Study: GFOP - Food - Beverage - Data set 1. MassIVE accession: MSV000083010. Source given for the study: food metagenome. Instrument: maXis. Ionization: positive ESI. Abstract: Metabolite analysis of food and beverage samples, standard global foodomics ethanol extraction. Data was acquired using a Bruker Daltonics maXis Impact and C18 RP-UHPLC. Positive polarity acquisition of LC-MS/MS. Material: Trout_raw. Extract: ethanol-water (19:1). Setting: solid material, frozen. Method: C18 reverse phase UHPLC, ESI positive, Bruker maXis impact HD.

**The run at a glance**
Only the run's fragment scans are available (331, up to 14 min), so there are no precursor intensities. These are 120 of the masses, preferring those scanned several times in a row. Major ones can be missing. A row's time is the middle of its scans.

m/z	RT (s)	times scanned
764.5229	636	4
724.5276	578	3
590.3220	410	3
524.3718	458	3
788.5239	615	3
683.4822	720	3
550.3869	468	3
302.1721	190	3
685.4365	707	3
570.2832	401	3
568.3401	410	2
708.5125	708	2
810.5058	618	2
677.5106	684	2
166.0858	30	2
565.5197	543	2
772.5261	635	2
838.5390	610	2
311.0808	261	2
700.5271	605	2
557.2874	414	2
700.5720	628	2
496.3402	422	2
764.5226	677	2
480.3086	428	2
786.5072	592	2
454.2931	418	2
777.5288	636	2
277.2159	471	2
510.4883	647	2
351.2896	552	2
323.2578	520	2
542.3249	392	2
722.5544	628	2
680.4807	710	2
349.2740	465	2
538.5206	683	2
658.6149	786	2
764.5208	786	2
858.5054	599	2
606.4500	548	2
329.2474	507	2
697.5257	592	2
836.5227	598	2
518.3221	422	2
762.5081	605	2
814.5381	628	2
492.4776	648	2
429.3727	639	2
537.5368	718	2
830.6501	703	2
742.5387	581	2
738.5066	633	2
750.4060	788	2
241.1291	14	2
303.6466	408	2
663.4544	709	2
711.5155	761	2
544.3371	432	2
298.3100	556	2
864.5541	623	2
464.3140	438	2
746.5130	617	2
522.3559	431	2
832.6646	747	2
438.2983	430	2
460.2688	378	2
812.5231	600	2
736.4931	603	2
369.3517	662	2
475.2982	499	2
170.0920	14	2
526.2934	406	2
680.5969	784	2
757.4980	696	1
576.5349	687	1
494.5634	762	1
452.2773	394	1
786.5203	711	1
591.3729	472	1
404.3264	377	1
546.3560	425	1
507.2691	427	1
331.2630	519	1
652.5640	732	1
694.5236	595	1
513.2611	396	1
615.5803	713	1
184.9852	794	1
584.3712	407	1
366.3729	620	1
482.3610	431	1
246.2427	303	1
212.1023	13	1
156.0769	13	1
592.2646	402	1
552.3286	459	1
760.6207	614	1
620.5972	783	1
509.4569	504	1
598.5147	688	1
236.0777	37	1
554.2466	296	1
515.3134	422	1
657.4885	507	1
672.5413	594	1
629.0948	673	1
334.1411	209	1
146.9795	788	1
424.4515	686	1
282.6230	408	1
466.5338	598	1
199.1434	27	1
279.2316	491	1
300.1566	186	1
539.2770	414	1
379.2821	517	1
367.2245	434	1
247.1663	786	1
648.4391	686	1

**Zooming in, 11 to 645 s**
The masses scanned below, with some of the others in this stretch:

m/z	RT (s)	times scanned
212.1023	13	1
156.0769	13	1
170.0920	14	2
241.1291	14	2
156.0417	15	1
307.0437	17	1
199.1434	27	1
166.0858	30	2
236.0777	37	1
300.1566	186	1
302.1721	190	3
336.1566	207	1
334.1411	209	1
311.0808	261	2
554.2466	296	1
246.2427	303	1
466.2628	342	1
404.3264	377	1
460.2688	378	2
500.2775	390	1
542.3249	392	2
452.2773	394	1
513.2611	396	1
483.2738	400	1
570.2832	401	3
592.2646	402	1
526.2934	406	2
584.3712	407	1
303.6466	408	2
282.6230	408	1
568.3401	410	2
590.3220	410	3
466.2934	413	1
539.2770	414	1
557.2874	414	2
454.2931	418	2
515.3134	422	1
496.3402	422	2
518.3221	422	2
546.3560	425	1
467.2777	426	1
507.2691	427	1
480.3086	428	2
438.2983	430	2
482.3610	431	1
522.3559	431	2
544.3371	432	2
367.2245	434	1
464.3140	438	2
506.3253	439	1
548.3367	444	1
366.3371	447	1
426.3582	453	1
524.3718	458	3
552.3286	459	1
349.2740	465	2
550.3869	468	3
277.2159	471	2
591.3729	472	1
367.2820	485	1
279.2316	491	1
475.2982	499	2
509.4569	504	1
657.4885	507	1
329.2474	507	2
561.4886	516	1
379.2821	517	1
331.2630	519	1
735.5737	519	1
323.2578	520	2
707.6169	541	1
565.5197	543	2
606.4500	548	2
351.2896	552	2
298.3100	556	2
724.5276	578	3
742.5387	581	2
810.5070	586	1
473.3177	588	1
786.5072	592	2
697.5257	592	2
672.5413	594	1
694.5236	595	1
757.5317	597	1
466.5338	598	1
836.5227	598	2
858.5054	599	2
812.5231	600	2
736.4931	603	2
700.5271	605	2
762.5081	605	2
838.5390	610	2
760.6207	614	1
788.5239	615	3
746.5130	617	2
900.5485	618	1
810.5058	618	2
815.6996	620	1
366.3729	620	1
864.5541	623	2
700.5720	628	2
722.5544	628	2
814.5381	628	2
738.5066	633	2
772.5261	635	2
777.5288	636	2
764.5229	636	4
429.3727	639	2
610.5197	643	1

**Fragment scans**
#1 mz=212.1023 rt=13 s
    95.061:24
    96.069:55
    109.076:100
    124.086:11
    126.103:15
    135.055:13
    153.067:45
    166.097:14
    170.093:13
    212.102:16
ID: [M+H]+ of C9H13N3O3, probably N-Acetyl-3-methylhistidine, CC(=O)NC(Cc1cncn1C)C(=O)O. Confidence 0.78. Likely class: Carboxylic acids and derivatives.
Fragment ions: m/z 212.102 C9H14N3O3+ precursor; m/z 166.097 C8H12N3O+ loss of CH2O2; m/z 135.055 C7H7N2O+ loss of C2H7NO2; m/z 126.103 C6H12N3+ loss of C3H2O3; m/z 124.086 C6H10N3+ loss of C3H4O3; m/z 109.076 C6H9N2+
Possible structures for C9H13N3O3 [M+H]+ (probability): 78% N-Acetyl-3-methylhistidine, CC(=O)NC(Cc1cncn1C)C(=O)O; 3% N-Acetyl-1-methyl-histidine, CC(=O)NC(Cc1cn(C)cn1)C(=O)O; 19% none of these

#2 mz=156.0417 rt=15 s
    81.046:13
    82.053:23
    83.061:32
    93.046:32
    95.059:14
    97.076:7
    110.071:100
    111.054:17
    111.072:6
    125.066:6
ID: Unknown.

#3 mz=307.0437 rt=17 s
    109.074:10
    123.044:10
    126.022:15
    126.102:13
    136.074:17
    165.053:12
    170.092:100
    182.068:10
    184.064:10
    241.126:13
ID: Small ions: 170.092 C7H12N3O2+, 126.102 C6H12N3+.

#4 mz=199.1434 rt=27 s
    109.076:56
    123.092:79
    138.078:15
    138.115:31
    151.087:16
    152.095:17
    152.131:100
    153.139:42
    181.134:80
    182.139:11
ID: Likely formula C10H18N2O2 ([M+H]+, ion C10H19N2O2+). Confidence 0.82.
Fragment ions: m/z 181.134 C10H17N2O+ loss of H2O; m/z 153.139 C9H17N2+ loss of CH2O2; m/z 152.095 C8H12N2O+•; m/z 151.087 C8H11N2O+; m/z 138.078 C7H10N2O+•; m/z 123.092 C7H11N2+ loss of C3H8O2; m/z 109.076 C6H9N2+ loss of C4H10O2

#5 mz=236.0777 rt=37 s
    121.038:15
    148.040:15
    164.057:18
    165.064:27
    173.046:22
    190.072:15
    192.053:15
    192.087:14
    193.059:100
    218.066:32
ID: Likely formula C9H9N5O3 ([M+H]+, ion C9H10N5O3+). Confidence 0.99. Likely class: Pteridines and derivatives.
Fragment ions: m/z 218.066 C9H8N5O2+ loss of H2O; m/z 193.059 C7H7N5O2+•; m/z 192.087 C8H10N5O+ loss of CO2; m/z 190.072 C8H8N5O+ loss of CH2O2; m/z 173.046 C8H5N4O+ loss of CH5NO2; m/z 165.064 C6H7N5O+•; m/z 164.057 C6H6N5O+ loss of C3H4O2
Possible structures for C9H9N5O3 [M+H]+ (probability): 29% 2-amino-6-(1-hydroxy-2-oxopropyl)-3H-pteridin-4-one, CC(=O)C(O)c1cnc2nc(N)[nH]c(=O)c2n1; 71% none of these

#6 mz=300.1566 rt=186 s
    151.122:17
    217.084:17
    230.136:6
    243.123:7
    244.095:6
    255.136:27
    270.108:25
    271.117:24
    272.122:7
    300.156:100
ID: Losses from the precursor: CH3NO to 255.136.

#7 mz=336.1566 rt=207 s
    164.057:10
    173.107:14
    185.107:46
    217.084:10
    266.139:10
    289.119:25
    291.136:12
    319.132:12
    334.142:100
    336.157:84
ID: Ion formula probably C17H18N7O+.

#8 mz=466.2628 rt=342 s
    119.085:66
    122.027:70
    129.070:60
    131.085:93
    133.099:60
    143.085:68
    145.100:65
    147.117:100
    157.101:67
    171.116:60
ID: Ion formula probably C25H40NO5S+. Confidence 0.86.
Fragment ions: m/z 171.116 C13H15+; m/z 157.101 C12H13+; m/z 147.117 C11H15+; m/z 145.100 C11H13+; m/z 143.085 C11H11+; m/z 131.085 C10H11+; m/z 129.070 C10H9+; m/z 122.027 C3H8NO2S+; m/z 119.085 C9H11+

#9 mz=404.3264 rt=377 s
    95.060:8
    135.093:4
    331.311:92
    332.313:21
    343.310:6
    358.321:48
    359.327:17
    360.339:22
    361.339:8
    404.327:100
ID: Likely formula C24H41N3O2 ([M+H]+, ion C24H42N3O2+). Confidence 0.97.
Fragment ions: m/z 404.327 C24H42N3O2+ precursor; m/z 358.321 C23H40N3+ loss of CH2O2; m/z 343.310 C23H39N2+ loss of CH3NO2; m/z 331.311 C22H39N2+ loss of C2H3NO2; m/z 95.060 C5H7N2+
Possible structures for C24H41N3O2 [M+H]+ (probability): 20% CCCCCCCCC=CCCCCCCCC1NC(C(=O)O)Cc2[nH]cnc21 (in silico); 80% none of these

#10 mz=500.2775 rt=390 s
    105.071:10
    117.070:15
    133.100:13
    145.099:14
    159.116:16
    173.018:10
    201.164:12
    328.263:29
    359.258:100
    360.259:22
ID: Ion formula C25H43NO7P+; adduct and structure open. Confidence 1.00.
Fragment ions: m/z 359.258 C23H35O3+; m/z 328.263 C22H34NO+; m/z 201.164 C15H21+; m/z 159.116 C12H15+; m/z 117.070 C9H9+

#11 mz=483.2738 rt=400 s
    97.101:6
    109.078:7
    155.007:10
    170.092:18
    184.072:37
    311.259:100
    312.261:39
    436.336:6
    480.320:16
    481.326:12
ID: Small ions: 170.092 C7H12N3O2+, 97.101 C7H13+.

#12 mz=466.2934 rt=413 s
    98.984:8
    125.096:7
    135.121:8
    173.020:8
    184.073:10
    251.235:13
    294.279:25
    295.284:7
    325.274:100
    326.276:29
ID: Ion formula C22H45NO7P+; adduct and structure open. Confidence 1.00.
Fragment ions: m/z 325.274 C20H37O3+; m/z 294.279 C19H36NO+; m/z 184.073 C5H15NO4P+; m/z 173.020 C3H10O6P+; m/z 125.096 C8H13O+; m/z 98.984 H4O4P+

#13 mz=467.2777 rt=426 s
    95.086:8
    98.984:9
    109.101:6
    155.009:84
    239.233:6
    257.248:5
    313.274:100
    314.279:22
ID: Ion formula C22H44O8P+; adduct and structure open. Confidence 0.95.
Fragment ions: m/z 313.274 C19H37O3+; m/z 155.009 C3H8O5P+; m/z 109.101 C8H13+; m/z 98.984 H4O4P+; m/z 95.086 C7H11+

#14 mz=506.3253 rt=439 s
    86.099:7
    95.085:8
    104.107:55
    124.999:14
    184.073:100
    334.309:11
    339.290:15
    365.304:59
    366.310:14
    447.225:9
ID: Ion formula C25H49NO7P+; adduct and structure open. Confidence 0.99.
Fragment ions: m/z 365.304 C23H41O3+; m/z 339.290 C21H39O3+; m/z 334.309 C22H40NO+; m/z 184.073 C5H15NO4P+; m/z 124.999 C2H6O4P+; m/z 104.107 C5H14NO+; m/z 95.085 C7H11+

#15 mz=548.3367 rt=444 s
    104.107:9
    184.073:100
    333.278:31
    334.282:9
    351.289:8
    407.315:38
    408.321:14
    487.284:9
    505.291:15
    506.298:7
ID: Ion formula C27H51NO8P+; adduct and structure open. Confidence 0.99.
Fragment ions: m/z 505.291 C25H46O8P+ loss of C2H5N; m/z 408.321 C21H47NO4P+; m/z 407.315 C25H43O4+; m/z 351.289 C22H39O3+; m/z 333.278 C22H37O2+; m/z 184.073 C5H15NO4P+; m/z 104.107 C5H14NO+

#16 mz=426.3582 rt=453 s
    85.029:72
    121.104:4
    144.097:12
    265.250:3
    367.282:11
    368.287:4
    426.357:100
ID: Ion formula C25H48NO4+; adduct and structure open. Confidence 1.00.
Fragment ions: m/z 426.357 C25H48NO4+ precursor; m/z 367.282 C22H39O4+ loss of C3H9N; m/z 85.029 C4H5O2+

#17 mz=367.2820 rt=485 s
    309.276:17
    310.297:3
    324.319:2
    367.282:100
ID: Ion formula C20H40NaO4+; adduct and structure open. Confidence 0.95.
Fragment ions: m/z 367.282 C20H40NaO4+ precursor; m/z 309.276 C18H38NaO2+ loss of C2H2O2

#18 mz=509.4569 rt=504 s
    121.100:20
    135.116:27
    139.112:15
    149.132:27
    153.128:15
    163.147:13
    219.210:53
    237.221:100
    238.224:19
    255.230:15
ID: Level 3: related to *OC(CC=CCCCCCCCC(=O)O)CCCCCC with * = one 16:1 acyl chain, with -C2H2 (-26.0157 Da). 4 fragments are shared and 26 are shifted. Ion C32H61O4+, neutral C32H60O4. Treat the relationship as a lead only.
Fragment ions: m/z 255.230 C16H31O2+; m/z 237.221 C16H29O+; m/z 219.210 C16H27+; m/z 163.147 C12H19+; m/z 153.128 C10H17O+; m/z 149.132 C11H17+; m/z 139.112 C9H15O+; m/z 121.100 C9H13+

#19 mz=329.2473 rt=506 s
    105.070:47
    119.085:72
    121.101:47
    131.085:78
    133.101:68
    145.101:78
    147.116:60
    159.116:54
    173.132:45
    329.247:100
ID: Ion formula C22H33O2+; adduct and structure open. Confidence 1.00.
Fragment ions: m/z 329.247 C22H33O2+ precursor; m/z 173.132 C13H17+; m/z 159.116 C12H15+; m/z 147.116 C11H15+; m/z 145.101 C11H13+; m/z 133.101 C10H13+; m/z 131.085 C10H11+; m/z 121.101 C9H13+; m/z 119.085 C9H11+; m/z 105.070 C8H9+

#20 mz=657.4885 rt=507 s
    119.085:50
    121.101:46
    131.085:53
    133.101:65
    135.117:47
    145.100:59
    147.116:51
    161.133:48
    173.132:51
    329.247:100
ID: Ion formula C44H65O4+; adduct and structure open. Confidence 0.95. Likely class: Fatty Acyls.
Fragment ions: m/z 329.247 C22H33O2+; m/z 173.132 C13H17+; m/z 161.133 C12H17+; m/z 147.116 C11H15+; m/z 145.100 C11H13+; m/z 135.117 C10H15+; m/z 133.101 C10H13+; m/z 131.085 C10H11+; m/z 121.101 C9H13+; m/z 119.085 C9H11+

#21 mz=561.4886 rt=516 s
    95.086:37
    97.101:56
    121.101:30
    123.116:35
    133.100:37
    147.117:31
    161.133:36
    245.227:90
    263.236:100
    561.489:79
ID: Ion formula C36H65O4+; adduct and structure open. Confidence 1.00. Likely class: Fatty Acyls.
Fragment ions: m/z 561.489 C36H65O4+ precursor; m/z 263.236 C18H31O+; m/z 161.133 C12H17+; m/z 147.117 C11H15+; m/z 133.100 C10H13+; m/z 123.116 C9H15+; m/z 121.101 C9H13+; m/z 97.101 C7H13+; m/z 95.086 C7H11+

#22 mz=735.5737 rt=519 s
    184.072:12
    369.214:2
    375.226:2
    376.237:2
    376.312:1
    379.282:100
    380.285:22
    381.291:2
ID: Ion formula C42H80NaO8+; adduct and structure open. Confidence 0.95.

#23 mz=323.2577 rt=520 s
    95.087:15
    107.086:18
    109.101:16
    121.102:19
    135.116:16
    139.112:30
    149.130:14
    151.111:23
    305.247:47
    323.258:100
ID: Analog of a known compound (CC1=C(CCC(C)CC(=O)O)C2(C)CCCC(C)(C)C2C(=O)C1); mass difference +2.0157, +H2. (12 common, 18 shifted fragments) Likely C20H34O3, observed as [M+H]+. Treat the relationship as a lead only.
Fragment ions: m/z 323.258 C20H35O3+ precursor; m/z 305.247 C20H33O2+ loss of H2O; m/z 151.111 C10H15O+; m/z 139.112 C9H15O+; m/z 135.116 C10H15+; m/z 121.102 C9H13+; m/z 109.101 C8H13+; m/z 107.086 C8H11+

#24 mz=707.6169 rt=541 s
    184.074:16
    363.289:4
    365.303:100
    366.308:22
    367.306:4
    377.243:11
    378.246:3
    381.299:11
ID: Ion formula C42H84NaO6+; adduct and structure open. Confidence 0.98.
Fragment ions: m/z 381.299 C23H41O4+; m/z 363.289 C23H39O3+

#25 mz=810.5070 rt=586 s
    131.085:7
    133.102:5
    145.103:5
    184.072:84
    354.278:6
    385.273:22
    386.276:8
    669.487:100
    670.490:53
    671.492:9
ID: Ion formula C47H73NO8P+; adduct and structure open. Confidence 0.97.
Fragment ions: m/z 669.487 C45H65O4+; m/z 354.278 C24H36NO+; m/z 184.072 C5H15NO4P+; m/z 133.102 C10H13+; m/z 131.085 C10H11+

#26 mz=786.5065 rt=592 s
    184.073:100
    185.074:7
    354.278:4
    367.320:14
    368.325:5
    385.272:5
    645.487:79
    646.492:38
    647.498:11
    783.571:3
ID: Ion formula C45H73NO8P+; adduct and structure open. Confidence 0.97.
Fragment ions: m/z 645.487 C43H65O4+; m/z 367.320 C23H43O3+; m/z 184.073 C5H15NO4P+

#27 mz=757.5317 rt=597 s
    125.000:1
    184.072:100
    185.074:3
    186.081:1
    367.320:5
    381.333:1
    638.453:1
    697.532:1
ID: Tentatively the lipid SM 39:9;O2 (C44H73N2O6P, [M+H]+). Confidence 0.60.
Fragment ions: m/z 367.320 C23H43O3+; m/z 184.072 C5H15NO4P+

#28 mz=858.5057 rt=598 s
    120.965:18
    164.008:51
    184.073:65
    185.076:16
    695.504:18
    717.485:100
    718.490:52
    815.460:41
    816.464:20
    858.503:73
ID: Ion formula C49H74NNaO8P+; adduct and structure open. This ion alone may not settle the call. Confidence 0.95.
Fragment ions: m/z 858.503 C49H74NNaO8P+ precursor; m/z 815.460 C47H69NaO8P+ loss of C2H5N; m/z 718.490 C43H70NNaO4P+; m/z 695.504 C47H67O4+; m/z 164.008 C2H8NNaO4P+

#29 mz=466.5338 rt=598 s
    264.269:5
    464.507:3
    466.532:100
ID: Ion formula probably C32H68N+. This scan alone may not settle the call.

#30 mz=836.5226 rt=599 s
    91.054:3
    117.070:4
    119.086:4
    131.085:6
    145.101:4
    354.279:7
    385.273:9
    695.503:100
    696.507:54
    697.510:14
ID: PE 44:12, C49H74NO8P, [M+H]+; phosphatidylethanolamine by its class-specific fragments. Sum composition; the individual chains are not resolved.
Fragment ions: m/z 695.503 C47H67O4+; m/z 385.273 C25H37O3+; m/z 354.279 C24H36NO+; m/z 145.101 C11H13+; m/z 131.085 C10H11+; m/z 119.086 C9H11+

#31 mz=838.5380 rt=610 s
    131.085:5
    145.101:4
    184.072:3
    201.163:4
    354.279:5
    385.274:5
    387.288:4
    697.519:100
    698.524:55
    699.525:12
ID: [M+H]+ of PE 44:11, C49H76NO8P (rule-based lipid annotation).
Fragment ions: m/z 697.519 C47H69O4+; m/z 385.274 C25H37O3+; m/z 354.279 C24H36NO+; m/z 131.085 C10H11+

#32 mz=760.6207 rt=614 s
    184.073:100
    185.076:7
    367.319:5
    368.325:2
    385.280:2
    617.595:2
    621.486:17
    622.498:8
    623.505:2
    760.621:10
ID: [M+H]+ of PC O-35:1, C43H86NO7P (rule-based lipid annotation).
Fragment ions: m/z 760.621 C43H87NO7P+ precursor; m/z 621.486 C34H70O7P+; m/z 367.319 C23H43O3+; m/z 184.073 C5H15NO4P+

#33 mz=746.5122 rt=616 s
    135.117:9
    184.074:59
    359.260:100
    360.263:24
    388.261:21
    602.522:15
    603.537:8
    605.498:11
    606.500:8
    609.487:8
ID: Ion formula C43H73NO7P+; adduct and structure open. Confidence 0.99.
Fragment ions: m/z 606.500 C37H69NO3P+; m/z 388.261 C20H39NO4P+; m/z 359.260 C26H33N+•; m/z 184.074 C5H15NO4P+; m/z 135.117 C10H15+

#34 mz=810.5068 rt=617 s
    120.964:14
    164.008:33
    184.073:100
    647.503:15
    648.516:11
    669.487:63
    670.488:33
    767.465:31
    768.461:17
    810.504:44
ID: Ion formula C45H74NNaO8P+; adduct and structure open. Confidence 0.96. Likely class: Glycerophospholipids.
Fragment ions: m/z 810.504 C45H74NNaO8P+ precursor; m/z 647.503 C43H67O4+; m/z 164.008 C2H8NNaO4P+

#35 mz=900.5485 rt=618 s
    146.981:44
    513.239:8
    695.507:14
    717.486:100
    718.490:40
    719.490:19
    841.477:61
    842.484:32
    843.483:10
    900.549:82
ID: Probably PC 44:12, C52H80NO8P, as [M+Na]+. Confidence 0.85.
Fragment ions: m/z 900.549 C52H80NNaO8P+ precursor; m/z 842.484 C49H72NaO8P+•; m/z 841.477 C49H71NaO8P+ loss of C3H9N; m/z 513.239 C29H38O6P+; m/z 146.981 C2H5NaO4P+

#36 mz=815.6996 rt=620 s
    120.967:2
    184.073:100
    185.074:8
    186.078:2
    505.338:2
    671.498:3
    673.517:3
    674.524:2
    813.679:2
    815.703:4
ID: sphingomyelin; SM 42:1;O2; C47H95N2O6P; [M+H]+.
Fragment ions: m/z 815.703 C47H96N2O6P+ precursor; m/z 184.073 C5H15NO4P+

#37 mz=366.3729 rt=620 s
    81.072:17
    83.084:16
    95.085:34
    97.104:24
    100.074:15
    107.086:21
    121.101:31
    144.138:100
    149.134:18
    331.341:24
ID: Likely formula C24H47NO ([M+H]+, ion C24H48NO+). This scan alone may not settle the call. Confidence 0.76.
Fragment ions: m/z 144.138 C8H18NO+; m/z 121.101 C9H13+; m/z 107.086 C8H11+; m/z 95.085 C7H11+

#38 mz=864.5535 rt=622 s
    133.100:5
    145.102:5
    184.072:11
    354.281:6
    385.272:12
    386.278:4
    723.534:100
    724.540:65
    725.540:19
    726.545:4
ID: Ion formula C51H79NO8P+; adduct and structure open. Confidence 0.92. Likely class: Glycerophospholipids.
Fragment ions: m/z 724.540 C45H75NO4P+; m/z 723.534 C49H71O4+; m/z 184.072 C5H15NO4P+; m/z 145.102 C11H13+

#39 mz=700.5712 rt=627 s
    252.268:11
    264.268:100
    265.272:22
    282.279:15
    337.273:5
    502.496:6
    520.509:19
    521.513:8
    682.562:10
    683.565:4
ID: [M+H]+ of HexCer 18:1;O2/16:0, C40H77NO8 (rule-based lipid annotation). Double-bond positions are not determined.
Fragment ions: m/z 682.562 C40H76NO7+ loss of H2O; m/z 520.509 C34H66NO2+; m/z 502.496 C34H64NO+; m/z 337.273 C21H37O3+; m/z 282.279 C18H36NO+; m/z 264.268 C18H34N+; m/z 252.268 C17H34N+

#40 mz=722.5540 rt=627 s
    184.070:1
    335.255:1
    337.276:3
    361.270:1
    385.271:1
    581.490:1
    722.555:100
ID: Appears at about the same time as scan 39, and the two masses fit one molecule, C40H77NO8, as [M+H]+ there and [M+Na]+ here. Probably HexCer 34:1;O2, C40H77NO8, as [M+Na]+. This ion alone may not settle the call. Confidence 0.74.
Fragment ions: m/z 722.555 C40H77NNaO8+ precursor; m/z 361.270 C21H38NaO3+; m/z 337.276 C24H35N+•; m/z 335.255 C19H36NaO3+

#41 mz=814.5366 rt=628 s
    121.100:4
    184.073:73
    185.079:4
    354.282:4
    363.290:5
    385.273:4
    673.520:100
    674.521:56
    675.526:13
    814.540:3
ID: Ion formula C47H77NO8P+; adduct and structure open. Confidence 0.99.
Fragment ions: m/z 814.540 C47H77NO8P+ precursor; m/z 673.520 C45H69O4+; m/z 385.273 C25H37O3+; m/z 363.290 C23H39O3+; m/z 184.073 C5H15NO4P+

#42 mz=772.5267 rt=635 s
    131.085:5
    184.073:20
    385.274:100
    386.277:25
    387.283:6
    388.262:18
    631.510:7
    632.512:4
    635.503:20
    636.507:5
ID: Ion formula C45H75NO7P+; adduct and structure open. Confidence 0.97.
Fragment ions: m/z 635.503 C42H67O4+; m/z 631.510 C43H67O3+; m/z 385.274 C25H37O3+; m/z 184.073 C5H15NO4P+; m/z 131.085 C10H11+

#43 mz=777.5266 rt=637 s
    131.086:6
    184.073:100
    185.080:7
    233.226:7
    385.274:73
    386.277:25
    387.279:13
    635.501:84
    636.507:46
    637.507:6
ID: Losses from the precursor: C2H8NO4P to 636.507. Small ions: 131.086 C10H11+.

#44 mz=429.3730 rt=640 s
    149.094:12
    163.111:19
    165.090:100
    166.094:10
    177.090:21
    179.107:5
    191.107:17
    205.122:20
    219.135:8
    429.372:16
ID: Likely formula C29H48O2 ([M+H]+, ion C29H49O2+). Confidence 0.72.
Fragment ions: m/z 429.372 C29H49O2+ precursor; m/z 205.122 C13H17O2+; m/z 191.107 C12H15O2+; m/z 179.107 C11H15O2+; m/z 177.090 C11H13O2+; m/z 165.090 C10H13O2+; m/z 163.111 C11H15O+

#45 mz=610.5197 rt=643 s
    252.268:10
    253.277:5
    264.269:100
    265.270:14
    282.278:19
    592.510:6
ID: Probably Cer 40:7;O2, C40H67NO3, as [M+H]+. Confidence 0.81.
Fragment ions: m/z 592.510 C40H66NO2+ loss of H2O; m/z 282.278 C18H36NO+; m/z 264.269 C18H34N+; m/z 252.268 C17H34N+

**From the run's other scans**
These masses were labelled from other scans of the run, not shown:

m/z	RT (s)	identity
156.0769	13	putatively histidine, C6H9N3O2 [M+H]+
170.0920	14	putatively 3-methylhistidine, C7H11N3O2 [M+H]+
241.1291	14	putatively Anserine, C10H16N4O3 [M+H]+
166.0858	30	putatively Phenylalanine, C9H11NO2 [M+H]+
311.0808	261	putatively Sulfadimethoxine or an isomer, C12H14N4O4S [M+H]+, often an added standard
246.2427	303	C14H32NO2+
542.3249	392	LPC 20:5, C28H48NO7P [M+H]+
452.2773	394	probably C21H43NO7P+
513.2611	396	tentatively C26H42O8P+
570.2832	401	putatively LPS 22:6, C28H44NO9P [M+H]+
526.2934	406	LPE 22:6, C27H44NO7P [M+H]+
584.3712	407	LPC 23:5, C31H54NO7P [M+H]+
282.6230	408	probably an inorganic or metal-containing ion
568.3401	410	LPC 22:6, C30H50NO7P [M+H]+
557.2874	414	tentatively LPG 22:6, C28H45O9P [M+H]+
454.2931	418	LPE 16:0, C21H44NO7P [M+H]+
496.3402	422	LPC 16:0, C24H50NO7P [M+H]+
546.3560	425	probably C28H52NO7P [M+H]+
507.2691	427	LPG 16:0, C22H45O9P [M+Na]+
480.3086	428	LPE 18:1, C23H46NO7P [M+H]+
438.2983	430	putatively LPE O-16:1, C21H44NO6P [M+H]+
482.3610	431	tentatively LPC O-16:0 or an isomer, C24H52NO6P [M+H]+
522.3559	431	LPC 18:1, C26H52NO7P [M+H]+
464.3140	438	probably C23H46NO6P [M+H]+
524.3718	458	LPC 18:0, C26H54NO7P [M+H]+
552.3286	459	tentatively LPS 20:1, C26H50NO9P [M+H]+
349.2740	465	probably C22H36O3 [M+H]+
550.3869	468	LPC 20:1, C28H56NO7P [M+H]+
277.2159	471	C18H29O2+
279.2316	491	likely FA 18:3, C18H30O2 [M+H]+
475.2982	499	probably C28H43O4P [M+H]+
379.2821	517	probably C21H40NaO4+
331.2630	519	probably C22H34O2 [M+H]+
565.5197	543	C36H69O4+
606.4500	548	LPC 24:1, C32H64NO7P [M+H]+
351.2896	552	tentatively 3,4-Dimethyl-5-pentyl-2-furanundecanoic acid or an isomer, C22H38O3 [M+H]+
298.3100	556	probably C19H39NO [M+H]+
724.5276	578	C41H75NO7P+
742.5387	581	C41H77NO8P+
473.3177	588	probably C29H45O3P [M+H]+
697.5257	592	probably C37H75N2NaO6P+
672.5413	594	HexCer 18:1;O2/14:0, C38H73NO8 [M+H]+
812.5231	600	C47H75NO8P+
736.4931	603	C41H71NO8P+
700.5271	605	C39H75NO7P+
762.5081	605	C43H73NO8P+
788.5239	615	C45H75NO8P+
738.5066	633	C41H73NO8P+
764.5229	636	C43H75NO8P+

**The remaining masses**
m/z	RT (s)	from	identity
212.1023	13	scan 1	likely N-Acetyl-3-methylhistidine, C9H13N3O3 [M+H]+
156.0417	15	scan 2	unassigned
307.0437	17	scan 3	unassigned
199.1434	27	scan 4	probably C10H18N2O2 [M+H]+
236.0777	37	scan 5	probably C9H9N5O3 [M+H]+
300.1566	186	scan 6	unassigned
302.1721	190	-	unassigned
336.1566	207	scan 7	tentatively C17H18N7O+
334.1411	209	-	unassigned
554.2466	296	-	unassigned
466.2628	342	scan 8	tentatively C25H40NO5S+
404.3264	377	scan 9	probably C24H41N3O2 [M+H]+
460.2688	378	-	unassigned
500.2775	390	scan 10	C25H43NO7P+
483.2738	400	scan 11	unassigned
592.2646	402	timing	probably [M+Na]+ of the molecule that gives 570.2832 (putatively LPS 22:6)
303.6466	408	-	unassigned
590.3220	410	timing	probably [M+Na]+ of the molecule that gives 568.3401 (LPC 22:6)
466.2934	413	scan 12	C22H45NO7P+
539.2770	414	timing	probably [M+H-H2O]+ of the molecule that gives 557.2874 (tentatively LPG 22:6)
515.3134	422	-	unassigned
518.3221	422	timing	probably [M+Na]+ of the molecule that gives 496.3402 (LPC 16:0)
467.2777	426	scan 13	C22H44O8P+
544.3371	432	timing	probably [M+Na]+ of the molecule that gives 522.3559 (LPC 18:1)
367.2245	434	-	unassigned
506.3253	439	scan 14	C25H49NO7P+
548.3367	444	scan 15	C27H51NO8P+
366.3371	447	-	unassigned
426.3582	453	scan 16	C25H48NO4+
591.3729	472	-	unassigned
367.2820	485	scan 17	C20H40NaO4+
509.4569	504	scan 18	C32H61O4+
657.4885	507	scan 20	C44H65O4+
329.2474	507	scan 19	C22H33O2+
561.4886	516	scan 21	C36H65O4+
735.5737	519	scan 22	C42H80NaO8+
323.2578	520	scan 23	probably C20H34O3 [M+H]+
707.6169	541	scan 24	C42H84NaO6+
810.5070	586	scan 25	C47H73NO8P+
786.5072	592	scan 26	C45H73NO8P+
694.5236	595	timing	probably [M+Na]+ of the molecule that gives 672.5413 (HexCer 18:1;O2/14:0)
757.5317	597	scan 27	tentatively SM 39:9;O2, C44H73N2O6P [M+H]+
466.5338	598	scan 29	tentatively C32H68N+
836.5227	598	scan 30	PE 44:12, C49H74NO8P [M+H]+
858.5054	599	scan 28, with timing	probably [M+Na]+ of the molecule that gives 836.5227 (PE 44:12)
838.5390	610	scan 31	PE 44:11, C49H76NO8P [M+H]+
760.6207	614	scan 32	PC O-35:1, C43H86NO7P [M+H]+
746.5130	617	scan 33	C43H73NO7P+
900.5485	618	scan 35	likely PC 44:12, C52H80NO8P [M+Na]+
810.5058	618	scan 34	C45H74NNaO8P+
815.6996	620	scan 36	SM 42:1;O2, C47H95N2O6P [M+H]+
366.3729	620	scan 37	probably C24H47NO [M+H]+
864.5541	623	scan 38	C51H79NO8P+
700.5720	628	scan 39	HexCer 18:1;O2/16:0, C40H77NO8 [M+H]+
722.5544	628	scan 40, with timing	probably [M+Na]+ of the molecule that gives 700.5720 (HexCer 18:1;O2/16:0)
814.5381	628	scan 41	C47H77NO8P+
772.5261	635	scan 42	C45H75NO7P+
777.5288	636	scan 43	unassigned
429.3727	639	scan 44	probably C29H48O2 [M+H]+
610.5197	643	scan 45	likely Cer 40:7;O2, C40H67NO3 [M+H]+

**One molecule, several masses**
- At 401 s, 2 masses probably come from one molecule, putatively LPS 22:6 (C28H44NO9P): 570.2832 [M+H]+ and 592.2646 [M+Na]+.
- At 410 s, 2 masses probably come from one molecule, LPC 22:6 (C30H50NO7P): 568.3401 [M+H]+ and 590.3220 [M+Na]+.
- At 414 s, 2 masses probably come from one molecule, tentatively LPG 22:6 (C28H45O9P): 557.2874 [M+H]+ and 539.2770 [M+H-H2O]+.
- At 422 s, 2 masses probably come from one molecule, LPC 16:0 (C24H50NO7P): 496.3402 [M+H]+ and 518.3221 [M+Na]+.
- At 431 s, 2 masses probably come from one molecule, LPC 18:1 (C26H52NO7P): 522.3559 [M+H]+ and 544.3371 [M+Na]+.
- At 594 s, 2 masses probably come from one molecule, HexCer 18:1;O2/14:0 (C38H73NO8): 672.5413 [M+H]+ and 694.5236 [M+Na]+.
- At 598 s, 2 masses probably come from one molecule, PE 44:12 (C49H74NO8P): 836.5227 [M+H]+ and 858.5054 [M+Na]+.
- At 628 s, 2 masses probably come from one molecule, HexCer 18:1;O2/16:0 (C40H77NO8): 700.5720 [M+H]+ and 722.5544 [M+Na]+.